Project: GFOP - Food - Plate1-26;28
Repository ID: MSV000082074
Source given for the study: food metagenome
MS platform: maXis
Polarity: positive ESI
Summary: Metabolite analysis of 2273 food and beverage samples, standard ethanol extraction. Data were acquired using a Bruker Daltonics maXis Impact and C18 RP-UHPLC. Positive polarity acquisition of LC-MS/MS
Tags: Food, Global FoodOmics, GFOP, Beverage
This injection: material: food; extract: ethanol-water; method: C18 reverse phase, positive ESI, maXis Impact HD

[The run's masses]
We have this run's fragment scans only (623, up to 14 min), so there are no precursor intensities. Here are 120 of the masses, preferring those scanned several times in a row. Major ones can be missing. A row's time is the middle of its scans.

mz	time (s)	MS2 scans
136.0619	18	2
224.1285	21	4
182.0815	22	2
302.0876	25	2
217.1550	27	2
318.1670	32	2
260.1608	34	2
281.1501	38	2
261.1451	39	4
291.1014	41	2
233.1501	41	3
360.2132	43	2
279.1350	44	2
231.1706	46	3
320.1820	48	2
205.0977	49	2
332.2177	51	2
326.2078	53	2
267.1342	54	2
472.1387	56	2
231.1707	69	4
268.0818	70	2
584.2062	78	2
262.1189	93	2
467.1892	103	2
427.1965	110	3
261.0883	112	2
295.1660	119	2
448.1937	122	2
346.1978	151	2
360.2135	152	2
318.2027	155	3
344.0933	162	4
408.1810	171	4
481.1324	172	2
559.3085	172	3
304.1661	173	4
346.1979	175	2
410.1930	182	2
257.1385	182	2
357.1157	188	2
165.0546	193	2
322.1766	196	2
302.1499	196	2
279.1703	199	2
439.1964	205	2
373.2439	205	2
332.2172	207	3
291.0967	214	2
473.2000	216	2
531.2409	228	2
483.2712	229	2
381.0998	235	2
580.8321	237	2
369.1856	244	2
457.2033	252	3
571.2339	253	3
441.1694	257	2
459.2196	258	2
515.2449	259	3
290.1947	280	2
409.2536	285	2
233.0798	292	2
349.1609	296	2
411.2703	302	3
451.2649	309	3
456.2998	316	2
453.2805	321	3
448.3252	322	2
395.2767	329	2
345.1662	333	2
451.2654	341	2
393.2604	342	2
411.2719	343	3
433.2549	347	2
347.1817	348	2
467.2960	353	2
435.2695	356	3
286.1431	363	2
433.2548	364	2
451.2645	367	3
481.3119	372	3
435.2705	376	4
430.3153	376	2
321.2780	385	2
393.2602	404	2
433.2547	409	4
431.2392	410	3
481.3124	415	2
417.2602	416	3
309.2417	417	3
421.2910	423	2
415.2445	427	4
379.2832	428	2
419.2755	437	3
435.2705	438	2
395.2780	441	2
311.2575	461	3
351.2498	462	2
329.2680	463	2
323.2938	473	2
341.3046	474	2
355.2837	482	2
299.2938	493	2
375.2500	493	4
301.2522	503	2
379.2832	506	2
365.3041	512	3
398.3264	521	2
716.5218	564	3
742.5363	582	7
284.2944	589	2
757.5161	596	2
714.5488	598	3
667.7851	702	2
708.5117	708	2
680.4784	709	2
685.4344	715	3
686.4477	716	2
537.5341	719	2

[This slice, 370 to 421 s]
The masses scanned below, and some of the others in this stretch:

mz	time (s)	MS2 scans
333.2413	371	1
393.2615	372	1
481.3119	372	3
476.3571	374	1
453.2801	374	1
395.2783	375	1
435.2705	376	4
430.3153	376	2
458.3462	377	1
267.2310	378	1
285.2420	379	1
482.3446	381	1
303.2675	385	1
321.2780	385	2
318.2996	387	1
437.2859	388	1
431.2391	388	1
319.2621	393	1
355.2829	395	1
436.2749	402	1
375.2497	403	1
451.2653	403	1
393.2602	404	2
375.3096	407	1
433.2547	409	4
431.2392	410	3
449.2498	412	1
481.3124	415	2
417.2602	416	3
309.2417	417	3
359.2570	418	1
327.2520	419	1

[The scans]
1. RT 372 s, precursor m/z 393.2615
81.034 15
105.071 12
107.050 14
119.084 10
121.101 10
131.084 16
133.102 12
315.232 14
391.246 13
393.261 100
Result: Tentative composition C23H37O5+.
Structure candidates for C23H36O5 [M+H]+, most likely first: 20,22-dihydrodigoxigenin, CC12CCC(O)CC1CCC1C2CC(O)C2(C)C(C3COC(=O)C3)CCC12O 0.10 | C=C1CCC2C(C)(COC)C(OC)CCC2(C)C1CC=C1C(=O)OCC1OC 0.04 | CC(=O)OC1CCC2(C)C(C1)CC(O)C1C2CCC2(C)C1CCC21OCCO1 0.03 | CC(=O)OC1CC2CC(O)CCC2(C)C2CCC3(C)C(CCC34OCCO4)C12 0.03 | none of these 0.80
Peak assignments: 81.034 C5H5O+ | 105.071 C8H9+ | 107.050 C7H7O+ | 119.084 C9H11+ | 121.101 C9H13+ | 131.084 C10H11+ | 133.102 C10H13+ | 315.232 C21H31O2+ (loss of C2H6O3) | 393.261 C23H37O5+ (precursor)

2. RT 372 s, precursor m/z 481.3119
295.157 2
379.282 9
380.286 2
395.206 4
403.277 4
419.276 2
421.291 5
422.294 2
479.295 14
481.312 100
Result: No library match. No formula scored well. Losses from the precursor: C2H4O2 to 421.291.

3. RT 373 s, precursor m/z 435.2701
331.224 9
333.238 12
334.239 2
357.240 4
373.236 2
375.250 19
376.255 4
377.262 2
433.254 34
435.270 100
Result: C23H40NaO6+; most likely C23H40O6 as [M+Na]+. No structure assigned.
Peak assignments: 333.238 C19H34NaO3+ | 375.250 C21H36NaO4+ (loss of C2H4O2) | 435.270 C23H40NaO6+ (precursor)

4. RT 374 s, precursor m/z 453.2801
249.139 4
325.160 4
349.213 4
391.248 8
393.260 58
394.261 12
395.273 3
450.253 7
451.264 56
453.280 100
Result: Composition C23H42NaO7+; not identified further. Another ion of the same compound would help confirm this.

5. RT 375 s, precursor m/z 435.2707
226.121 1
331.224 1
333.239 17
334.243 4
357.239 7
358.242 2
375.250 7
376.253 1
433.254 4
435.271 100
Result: C23H40NaO6+; most likely C23H40O6 as [M+Na]+. No structure assigned.
Peak assignments: 375.250 C21H36NaO4+ (loss of C2H4O2) | 435.271 C23H40NaO6+ (precursor)

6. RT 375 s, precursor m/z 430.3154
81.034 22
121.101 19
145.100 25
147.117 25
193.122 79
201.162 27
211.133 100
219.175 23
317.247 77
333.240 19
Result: Elutes with scan 3, and the two masses fit one molecule, C23H40O6, as [M+Na]+ there and [M+NH4]+ here. The ion is then C23H44NO6+.
Peak assignments: 81.034 C5H5O+ | 121.101 C9H13+ | 145.100 C11H13+ | 147.117 C11H15+ | 193.122 C12H17O2+ | 201.162 C15H21+ | 211.133 C12H19O3+ | 219.175 C15H23O+ | 317.247 C21H33O2+ | 333.240 C21H33O3+

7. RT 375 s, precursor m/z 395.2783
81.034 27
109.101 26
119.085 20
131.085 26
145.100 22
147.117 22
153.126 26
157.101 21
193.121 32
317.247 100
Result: C23H39O5+; most likely C23H38O5 as [M+H]+. No structure assigned.
Peak assignments: 81.034 C5H5O+ | 109.101 C8H13+ | 119.085 C9H11+ | 131.085 C10H11+ | 145.100 C11H13+ | 147.117 C11H15+ | 153.126 C10H17O+ | 157.101 C12H13+ | 193.121 C12H17O2+ | 317.247 C21H33O2+ (loss of C2H6O3)

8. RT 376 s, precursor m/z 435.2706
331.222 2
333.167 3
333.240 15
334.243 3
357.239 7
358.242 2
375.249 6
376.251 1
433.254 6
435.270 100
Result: C23H40NaO6+; most likely C23H40O6 as [M+Na]+. No structure assigned.
Peak assignments: 331.222 C19H32NaO3+ | 333.167 C17H26NaO5+ | 357.239 C21H34NaO3+ (loss of C2H6O3) | 375.249 C21H36NaO4+ (loss of C2H4O2) | 435.270 C23H40NaO6+ (precursor)

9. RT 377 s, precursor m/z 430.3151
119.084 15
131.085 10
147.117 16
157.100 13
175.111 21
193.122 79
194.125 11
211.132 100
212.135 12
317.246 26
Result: Elutes with scan 3, and together they fit one molecule, C23H40O6, as [M+Na]+ there and [M+NH4]+ here. The ion is then C23H44NO6+.
Peak assignments: 119.084 C9H11+ | 131.085 C10H11+ | 147.117 C11H15+ | 157.100 C12H13+ | 175.111 C12H15O+ | 193.122 C12H17O2+ | 211.132 C12H19O3+ | 317.246 C21H33O2+

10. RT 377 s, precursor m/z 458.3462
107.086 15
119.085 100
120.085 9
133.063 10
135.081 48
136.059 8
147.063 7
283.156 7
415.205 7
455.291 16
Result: Tentative composition C25H48NO6+. This spectrum alone may not be enough to confirm it.
Structure candidates for C25H44O6 [M+NH4]+, most likely first: CCCCCCC(C)(C)c1ccc(OCCOCCOCCOCCOCCO)cc1 0.10 | CCCCCCCCCc1ccc(OCCOCCOCCOCCOCCO)cc1 0.08 | none of these 0.82
Peak assignments: 107.086 C8H11+ | 119.085 C9H11+ | 133.063 C9H9O+ | 135.081 C9H11O+

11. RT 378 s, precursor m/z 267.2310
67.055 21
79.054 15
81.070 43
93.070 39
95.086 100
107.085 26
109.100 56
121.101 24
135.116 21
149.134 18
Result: Composition C17H31O2+; not identified further.
Peak assignments: 67.055 C5H7+ | 79.054 C6H7+ | 81.070 C6H9+ | 93.070 C7H9+ | 95.086 C7H11+ | 107.085 C8H11+ | 109.100 C8H13+ | 121.101 C9H13+ | 135.116 C10H15+ | 149.134 C11H17+

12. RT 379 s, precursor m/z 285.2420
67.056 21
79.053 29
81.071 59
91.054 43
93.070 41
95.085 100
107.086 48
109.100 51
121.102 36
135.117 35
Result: Composition C17H33O3+; not identified further.
Peak assignments: 67.056 C5H7+ | 79.053 C6H7+ | 81.071 C6H9+ | 91.054 C7H7+ | 93.070 C7H9+ | 95.085 C7H11+ | 107.086 C8H11+ | 109.100 C8H13+ | 121.102 C9H13+ | 135.117 C10H15+

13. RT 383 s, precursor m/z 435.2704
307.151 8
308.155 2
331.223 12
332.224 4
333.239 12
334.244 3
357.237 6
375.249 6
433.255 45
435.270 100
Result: Tentative composition C23H40NaO6+.

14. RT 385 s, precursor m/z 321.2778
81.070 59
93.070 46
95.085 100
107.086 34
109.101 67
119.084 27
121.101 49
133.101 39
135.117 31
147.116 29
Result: Composition C21H37O2+; not identified further.
Peak assignments: 81.070 C6H9+ | 93.070 C7H9+ | 95.085 C7H11+ | 107.086 C8H11+ | 109.101 C8H13+ | 119.084 C9H11+ | 121.101 C9H13+ | 133.101 C10H13+ | 135.117 C10H15+ | 147.116 C11H15+

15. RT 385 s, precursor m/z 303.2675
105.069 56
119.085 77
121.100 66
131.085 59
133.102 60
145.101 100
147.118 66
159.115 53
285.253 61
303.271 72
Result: Composition C21H35O+; not identified further.
Peak assignments: 105.069 C8H9+ | 119.085 C9H11+ | 121.100 C9H13+ | 131.085 C10H11+ | 133.102 C10H13+ | 145.101 C11H13+ | 147.118 C11H15+ | 159.115 C12H15+ | 303.271 C21H35O+ (precursor)

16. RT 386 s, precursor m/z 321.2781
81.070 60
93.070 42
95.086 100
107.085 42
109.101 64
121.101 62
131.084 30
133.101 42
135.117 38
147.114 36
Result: Composition C21H37O2+; not identified further.
Peak assignments: 81.070 C6H9+ | 93.070 C7H9+ | 95.086 C7H11+ | 107.085 C8H11+ | 109.101 C8H13+ | 121.101 C9H13+ | 131.084 C10H11+ | 133.101 C10H13+ | 135.117 C10H15+

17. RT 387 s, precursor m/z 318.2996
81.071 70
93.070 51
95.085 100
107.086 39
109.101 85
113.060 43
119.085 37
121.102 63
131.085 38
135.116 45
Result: Tentative composition C18H40NO3+.
Peak assignments: 81.071 C6H9+ | 93.070 C7H9+ | 95.085 C7H11+ | 107.086 C8H11+ | 109.101 C8H13+ | 113.060 C6H9O2+ | 119.085 C9H11+ | 121.102 C9H13+ | 135.116 C10H15+

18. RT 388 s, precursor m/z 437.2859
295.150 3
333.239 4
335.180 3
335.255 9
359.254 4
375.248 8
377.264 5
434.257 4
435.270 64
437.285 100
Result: Tentative composition C23H42NaO6+.

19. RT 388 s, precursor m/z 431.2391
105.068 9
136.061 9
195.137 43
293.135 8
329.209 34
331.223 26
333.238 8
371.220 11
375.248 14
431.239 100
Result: C23H36NaO6+; most likely C23H36O6 as [M+Na]+. No structure assigned.
Peak assignments: 293.135 C14H22NaO5+ | 333.238 C19H34NaO3+ (loss of C4H2O3) | 371.220 C21H32NaO4+ (loss of C2H4O2) | 375.248 C21H36NaO4+ (loss of C2O2) | 431.239 C23H36NaO6+ (precursor)

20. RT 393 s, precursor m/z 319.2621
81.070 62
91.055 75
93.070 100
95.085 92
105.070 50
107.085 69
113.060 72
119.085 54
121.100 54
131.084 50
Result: Composition C21H35O2+; not identified further.
Peak assignments: 81.070 C6H9+ | 91.055 C7H7+ | 93.070 C7H9+ | 95.085 C7H11+ | 105.070 C8H9+ | 107.085 C8H11+ | 113.060 C6H9O2+ | 119.085 C9H11+ | 121.100 C9H13+ | 131.084 C10H11+

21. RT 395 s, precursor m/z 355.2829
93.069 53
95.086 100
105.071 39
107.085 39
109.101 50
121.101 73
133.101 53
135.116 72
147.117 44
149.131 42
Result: C21H39O4+; most likely C21H38O4 as [M+H]+. No structure assigned.
Peak assignments: 93.069 C7H9+ | 95.086 C7H11+ | 105.071 C8H9+ | 107.085 C8H11+ | 109.101 C8H13+ | 121.101 C9H13+ | 133.101 C10H13+ | 135.116 C10H15+ | 147.117 C11H15+ | 149.131 C11H17+

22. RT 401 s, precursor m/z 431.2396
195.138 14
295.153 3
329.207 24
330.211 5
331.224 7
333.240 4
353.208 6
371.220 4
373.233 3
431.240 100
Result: C23H36NaO6+; most likely C23H36O6 as [M+Na]+. No structure assigned.
Peak assignments: 195.138 C12H19O2+ | 329.207 C19H30NaO3+ | 371.220 C21H32NaO4+ (loss of C2H4O2) | 431.240 C23H36NaO6+ (precursor)

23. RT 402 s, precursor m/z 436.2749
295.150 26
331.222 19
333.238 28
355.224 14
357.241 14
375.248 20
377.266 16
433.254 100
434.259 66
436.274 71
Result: Composition C23H40NaO6+; not identified further. The selected precursor is its M+1 isotope peak.

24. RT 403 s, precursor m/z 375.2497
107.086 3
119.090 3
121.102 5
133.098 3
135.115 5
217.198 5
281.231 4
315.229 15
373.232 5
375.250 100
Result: C21H36NaO4+; most likely C21H36O4 as [M+Na]+. No structure assigned. Another ion of the same compound would help confirm this.
Peak assignments: 107.086 C8H11+ | 121.102 C9H13+ | 315.229 C19H32NaO2+ (loss of C2H4O2) | 375.250 C21H36NaO4+ (precursor)

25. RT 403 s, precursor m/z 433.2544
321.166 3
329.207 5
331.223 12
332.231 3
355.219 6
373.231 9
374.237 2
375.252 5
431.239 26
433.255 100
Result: C23H38NaO6+; most likely C23H38O6 as [M+Na]+. No structure assigned. A better scan would help confirm this.
Peak assignments: 321.166 C16H26NaO5+ | 329.207 C19H30NaO3+ | 331.223 C19H32NaO3+ | 373.231 C21H34NaO4+ (loss of C2H4O2) | 433.255 C23H38NaO6+ (precursor)

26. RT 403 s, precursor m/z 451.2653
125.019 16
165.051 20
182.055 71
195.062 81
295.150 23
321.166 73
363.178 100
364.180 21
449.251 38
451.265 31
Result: C23H40NaO7+; most likely C23H40O7 as [M+Na]+. No structure assigned. A better scan would help confirm this.
Peak assignments: 165.051 C7H10NaO3+ | 195.062 C8H12NaO4+ | 295.150 C14H24NaO5+ | 321.166 C16H26NaO5+ | 363.178 C18H28NaO6+ (loss of C5H12O) | 451.265 C23H40NaO7+ (precursor)

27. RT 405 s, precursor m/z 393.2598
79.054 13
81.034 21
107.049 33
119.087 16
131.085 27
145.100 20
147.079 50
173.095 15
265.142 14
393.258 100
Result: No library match. Formula candidates: C18H37N2O7+ 0.15.

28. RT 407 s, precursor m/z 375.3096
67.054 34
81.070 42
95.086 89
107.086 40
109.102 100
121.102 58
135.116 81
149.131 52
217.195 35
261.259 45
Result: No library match. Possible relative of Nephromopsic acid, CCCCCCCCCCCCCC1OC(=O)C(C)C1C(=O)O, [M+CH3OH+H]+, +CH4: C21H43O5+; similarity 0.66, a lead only. Formula candidates: C21H43O5+ 0.63; C22H39N4O+ 0.15. The first would be C21H42O5 as [M+H]+. Under C21H43O5+: assigned ions: 261.259 C19H33+, 149.131 C11H17+, 135.116 C10H15+, 121.102 C9H13+, 109.102 C8H13+, 107.086 C8H11+, 95.086 C7H11+, 81.070 C6H9+, 67.054 C5H7+.

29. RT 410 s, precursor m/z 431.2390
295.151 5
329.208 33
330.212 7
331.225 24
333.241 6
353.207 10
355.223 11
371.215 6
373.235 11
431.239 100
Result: C23H36NaO6+; most likely C23H36O6 as [M+Na]+. No structure assigned.
Structure candidates for C23H36O6 [M+Na]+, most likely first: CC(=O)OCC(=O)C1(O)CCC2C3CCC4CC(O)CCC4(C)C3C(O)CC21C 0.28 | CC(=O)OC1CC2C3CCC(O)(C(C)=O)C3(C)CCC2C2(C)CCC(O)CC12O 0.06 | CC(=O)OC1CC2CC(O)CCC2(C)C2CC(OC(C)=O)C3(C)C(O)CCC3C12 0.04 | none of these 0.62
Peak assignments: 353.207 C21H30NaO3+ (loss of C2H6O3) | 371.215 C21H32NaO4+ (loss of C2H4O2)

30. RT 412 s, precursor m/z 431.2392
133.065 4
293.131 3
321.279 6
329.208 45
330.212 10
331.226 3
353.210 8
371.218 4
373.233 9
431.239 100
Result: C23H36NaO6+; most likely C23H36O6 as [M+Na]+. No structure assigned.
Structure candidates for C23H36O6 [M+Na]+, most likely first: CC(=O)OCC(=O)C1(O)CCC2C3CCC4CC(O)CCC4(C)C3C(O)CC21C 0.28 | CC(=O)OC1CC2C3CCC(O)(C(C)=O)C3(C)CCC2C2(C)CCC(O)CC12O 0.06 | CC(=O)OC1CC2CC(O)CCC2(C)C2CC(OC(C)=O)C3(C)C(O)CCC3C12 0.04 | none of these 0.62
Peak assignments: 133.065 C9H9O+ | 371.218 C21H32NaO4+ (loss of C2H4O2) | 373.233 C21H34NaO4+ (loss of C2H2O2) | 431.239 C23H36NaO6+ (precursor)

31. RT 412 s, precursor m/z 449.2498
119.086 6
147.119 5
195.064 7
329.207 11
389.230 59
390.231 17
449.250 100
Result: Composition C23H38NaO7+; not identified further. Another ion of the same compound would help confirm this.
Peak assignments: 119.086 C9H11+ | 329.207 C19H30NaO3+ | 389.230 C21H34NaO5+ (loss of C2H4O2) | 449.250 C23H38NaO7+ (precursor)

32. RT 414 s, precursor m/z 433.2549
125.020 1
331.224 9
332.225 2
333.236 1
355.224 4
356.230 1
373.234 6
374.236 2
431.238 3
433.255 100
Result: C23H38NaO6+; most likely C23H38O6 as [M+Na]+. No structure assigned.
Peak assignments: 125.020 C4H6NaO3+ | 373.234 C21H34NaO4+ (loss of C2H4O2) | 433.255 C23H38NaO6+ (precursor)

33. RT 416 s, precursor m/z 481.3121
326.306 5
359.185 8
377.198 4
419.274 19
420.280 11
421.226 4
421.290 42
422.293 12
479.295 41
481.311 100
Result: Tentative composition C25H46NaO7+.
Peak assignments: 419.274 C23H40NaO5+ (loss of C2H6O2) | 421.290 C23H42NaO5+ (loss of C2H4O2) | 481.311 C25H46NaO7+ (precursor)

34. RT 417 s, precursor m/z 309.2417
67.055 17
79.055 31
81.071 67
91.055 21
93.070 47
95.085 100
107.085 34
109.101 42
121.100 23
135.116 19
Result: Composition C19H33O3+; not identified further.
Structure candidates for C19H34O4 [M+H-H2O]+, most likely first: Avocadyne Acetate, C#CCCCCCCCCCCCC(O)CC(O)COC(C)=O 0.11 | none of these 0.89
Peak assignments: 67.055 C5H7+ | 79.055 C6H7+ | 81.071 C6H9+ | 91.055 C7H7+ | 93.070 C7H9+ | 95.085 C7H11+ | 107.085 C8H11+ | 109.101 C8H13+ | 121.100 C9H13+ | 135.116 C10H15+

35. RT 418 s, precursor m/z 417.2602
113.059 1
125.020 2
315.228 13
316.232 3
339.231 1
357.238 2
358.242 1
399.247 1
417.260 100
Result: C23H38NaO5+; most likely C23H38O5 as [M+Na]+. No structure assigned. A better scan would help confirm this.
Peak assignments: 113.059 C6H9O2+ | 125.020 C4H6NaO3+ | 357.238 C21H34NaO3+ (loss of C2H4O2) | 399.247 C23H36NaO4+ (loss of H2O) | 417.260 C23H38NaO5+ (precursor)

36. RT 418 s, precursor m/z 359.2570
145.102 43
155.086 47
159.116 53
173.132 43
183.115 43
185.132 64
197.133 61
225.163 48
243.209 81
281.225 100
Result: Composition C23H35O3+; not identified further.
Peak assignments: 145.102 C11H13+ | 155.086 C12H11+ | 159.116 C12H15+ | 173.132 C13H17+ | 183.115 C14H15+ | 185.132 C14H17+ | 197.133 C15H17+ | 225.163 C17H21+ | 243.209 C18H27+ | 281.225 C21H29+ (loss of C2H6O3)

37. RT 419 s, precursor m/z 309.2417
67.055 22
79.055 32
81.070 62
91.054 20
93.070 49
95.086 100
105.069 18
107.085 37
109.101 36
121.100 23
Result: Composition C19H33O3+; not identified further.
Structure candidates for C19H34O4 [M+H-H2O]+, most likely first: Avocadyne Acetate, C#CCCCCCCCCCCCC(O)CC(O)COC(C)=O 0.11 | none of these 0.89
Peak assignments: 67.055 C5H7+ | 79.055 C6H7+ | 81.070 C6H9+ | 91.054 C7H7+ | 93.070 C7H9+ | 95.086 C7H11+ | 105.069 C8H9+ | 107.085 C8H11+ | 109.101 C8H13+ | 121.100 C9H13+

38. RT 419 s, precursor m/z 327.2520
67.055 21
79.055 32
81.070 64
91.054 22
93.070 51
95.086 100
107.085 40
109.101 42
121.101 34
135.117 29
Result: C19H35O4+; most likely C19H34O4 as [M+H]+. No structure assigned. Likely class: Fatty Acyls.
Peak assignments: 67.055 C5H7+ | 79.055 C6H7+ | 81.070 C6H9+ | 91.054 C7H7+ | 93.070 C7H9+ | 95.086 C7H11+ | 107.085 C8H11+ | 109.101 C8H13+ | 121.101 C9H13+ | 135.117 C10H15+

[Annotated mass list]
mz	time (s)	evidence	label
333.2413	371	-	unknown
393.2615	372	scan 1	tentatively C23H37O5+
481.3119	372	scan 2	unknown
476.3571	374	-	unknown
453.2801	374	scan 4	probably C23H42NaO7+
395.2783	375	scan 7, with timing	probably [M+H-H2O]+ of the molecule that gives 430.3153 (C23H40O6)
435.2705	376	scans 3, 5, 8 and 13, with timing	probably [M+Na]+ of the molecule that gives 430.3153 (C23H40O6)
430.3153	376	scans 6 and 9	probably C23H40O6 [M+NH4]+
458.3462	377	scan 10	tentatively C25H48NO6+
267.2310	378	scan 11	C17H31O2+
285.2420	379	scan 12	C17H33O3+
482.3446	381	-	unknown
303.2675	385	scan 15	C21H35O+
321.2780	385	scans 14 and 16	C21H37O2+
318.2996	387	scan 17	tentatively C18H40NO3+
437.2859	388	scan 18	tentatively C23H42NaO6+
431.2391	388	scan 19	probably C23H36O6 [M+Na]+
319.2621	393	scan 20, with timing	probably [M+H-2H2O]+ of the molecule that gives 355.2829 (C21H38O4)
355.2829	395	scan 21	probably C21H38O4 [M+H]+
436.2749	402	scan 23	perhaps an isotope peak of C23H40NaO6+
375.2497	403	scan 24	probably C21H36O4 [M+Na]+
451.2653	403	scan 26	probably C23H40O7 [M+Na]+
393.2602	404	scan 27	unknown
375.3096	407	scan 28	unknown
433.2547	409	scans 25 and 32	probably C23H38O6 [M+Na]+
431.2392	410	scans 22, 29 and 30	probably C23H36O6 [M+Na]+
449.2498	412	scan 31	probably C23H38NaO7+
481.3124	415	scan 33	tentatively C25H46NaO7+
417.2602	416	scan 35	probably C23H38O5 [M+Na]+
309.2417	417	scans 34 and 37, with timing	probably [M+H-H2O]+ of the molecule that gives 327.2520 (C19H34O4)
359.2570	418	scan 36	C23H35O3+
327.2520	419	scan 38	probably C19H34O4 [M+H]+

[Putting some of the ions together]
- At 376 s, 3 masses probably come from one molecule, C23H40O6: 430.3153 [M+NH4]+, 435.2705 [M+Na]+ and 395.2783 [M+H-H2O]+.
- At 395 s, 2 masses probably come from one molecule, C21H38O4: 355.2829 [M+H]+ and 319.2621 [M+H-2H2O]+.
- At 419 s, 2 masses probably come from one molecule, C19H34O4: 327.2520 [M+H]+ and 309.2417 [M+H-H2O]+.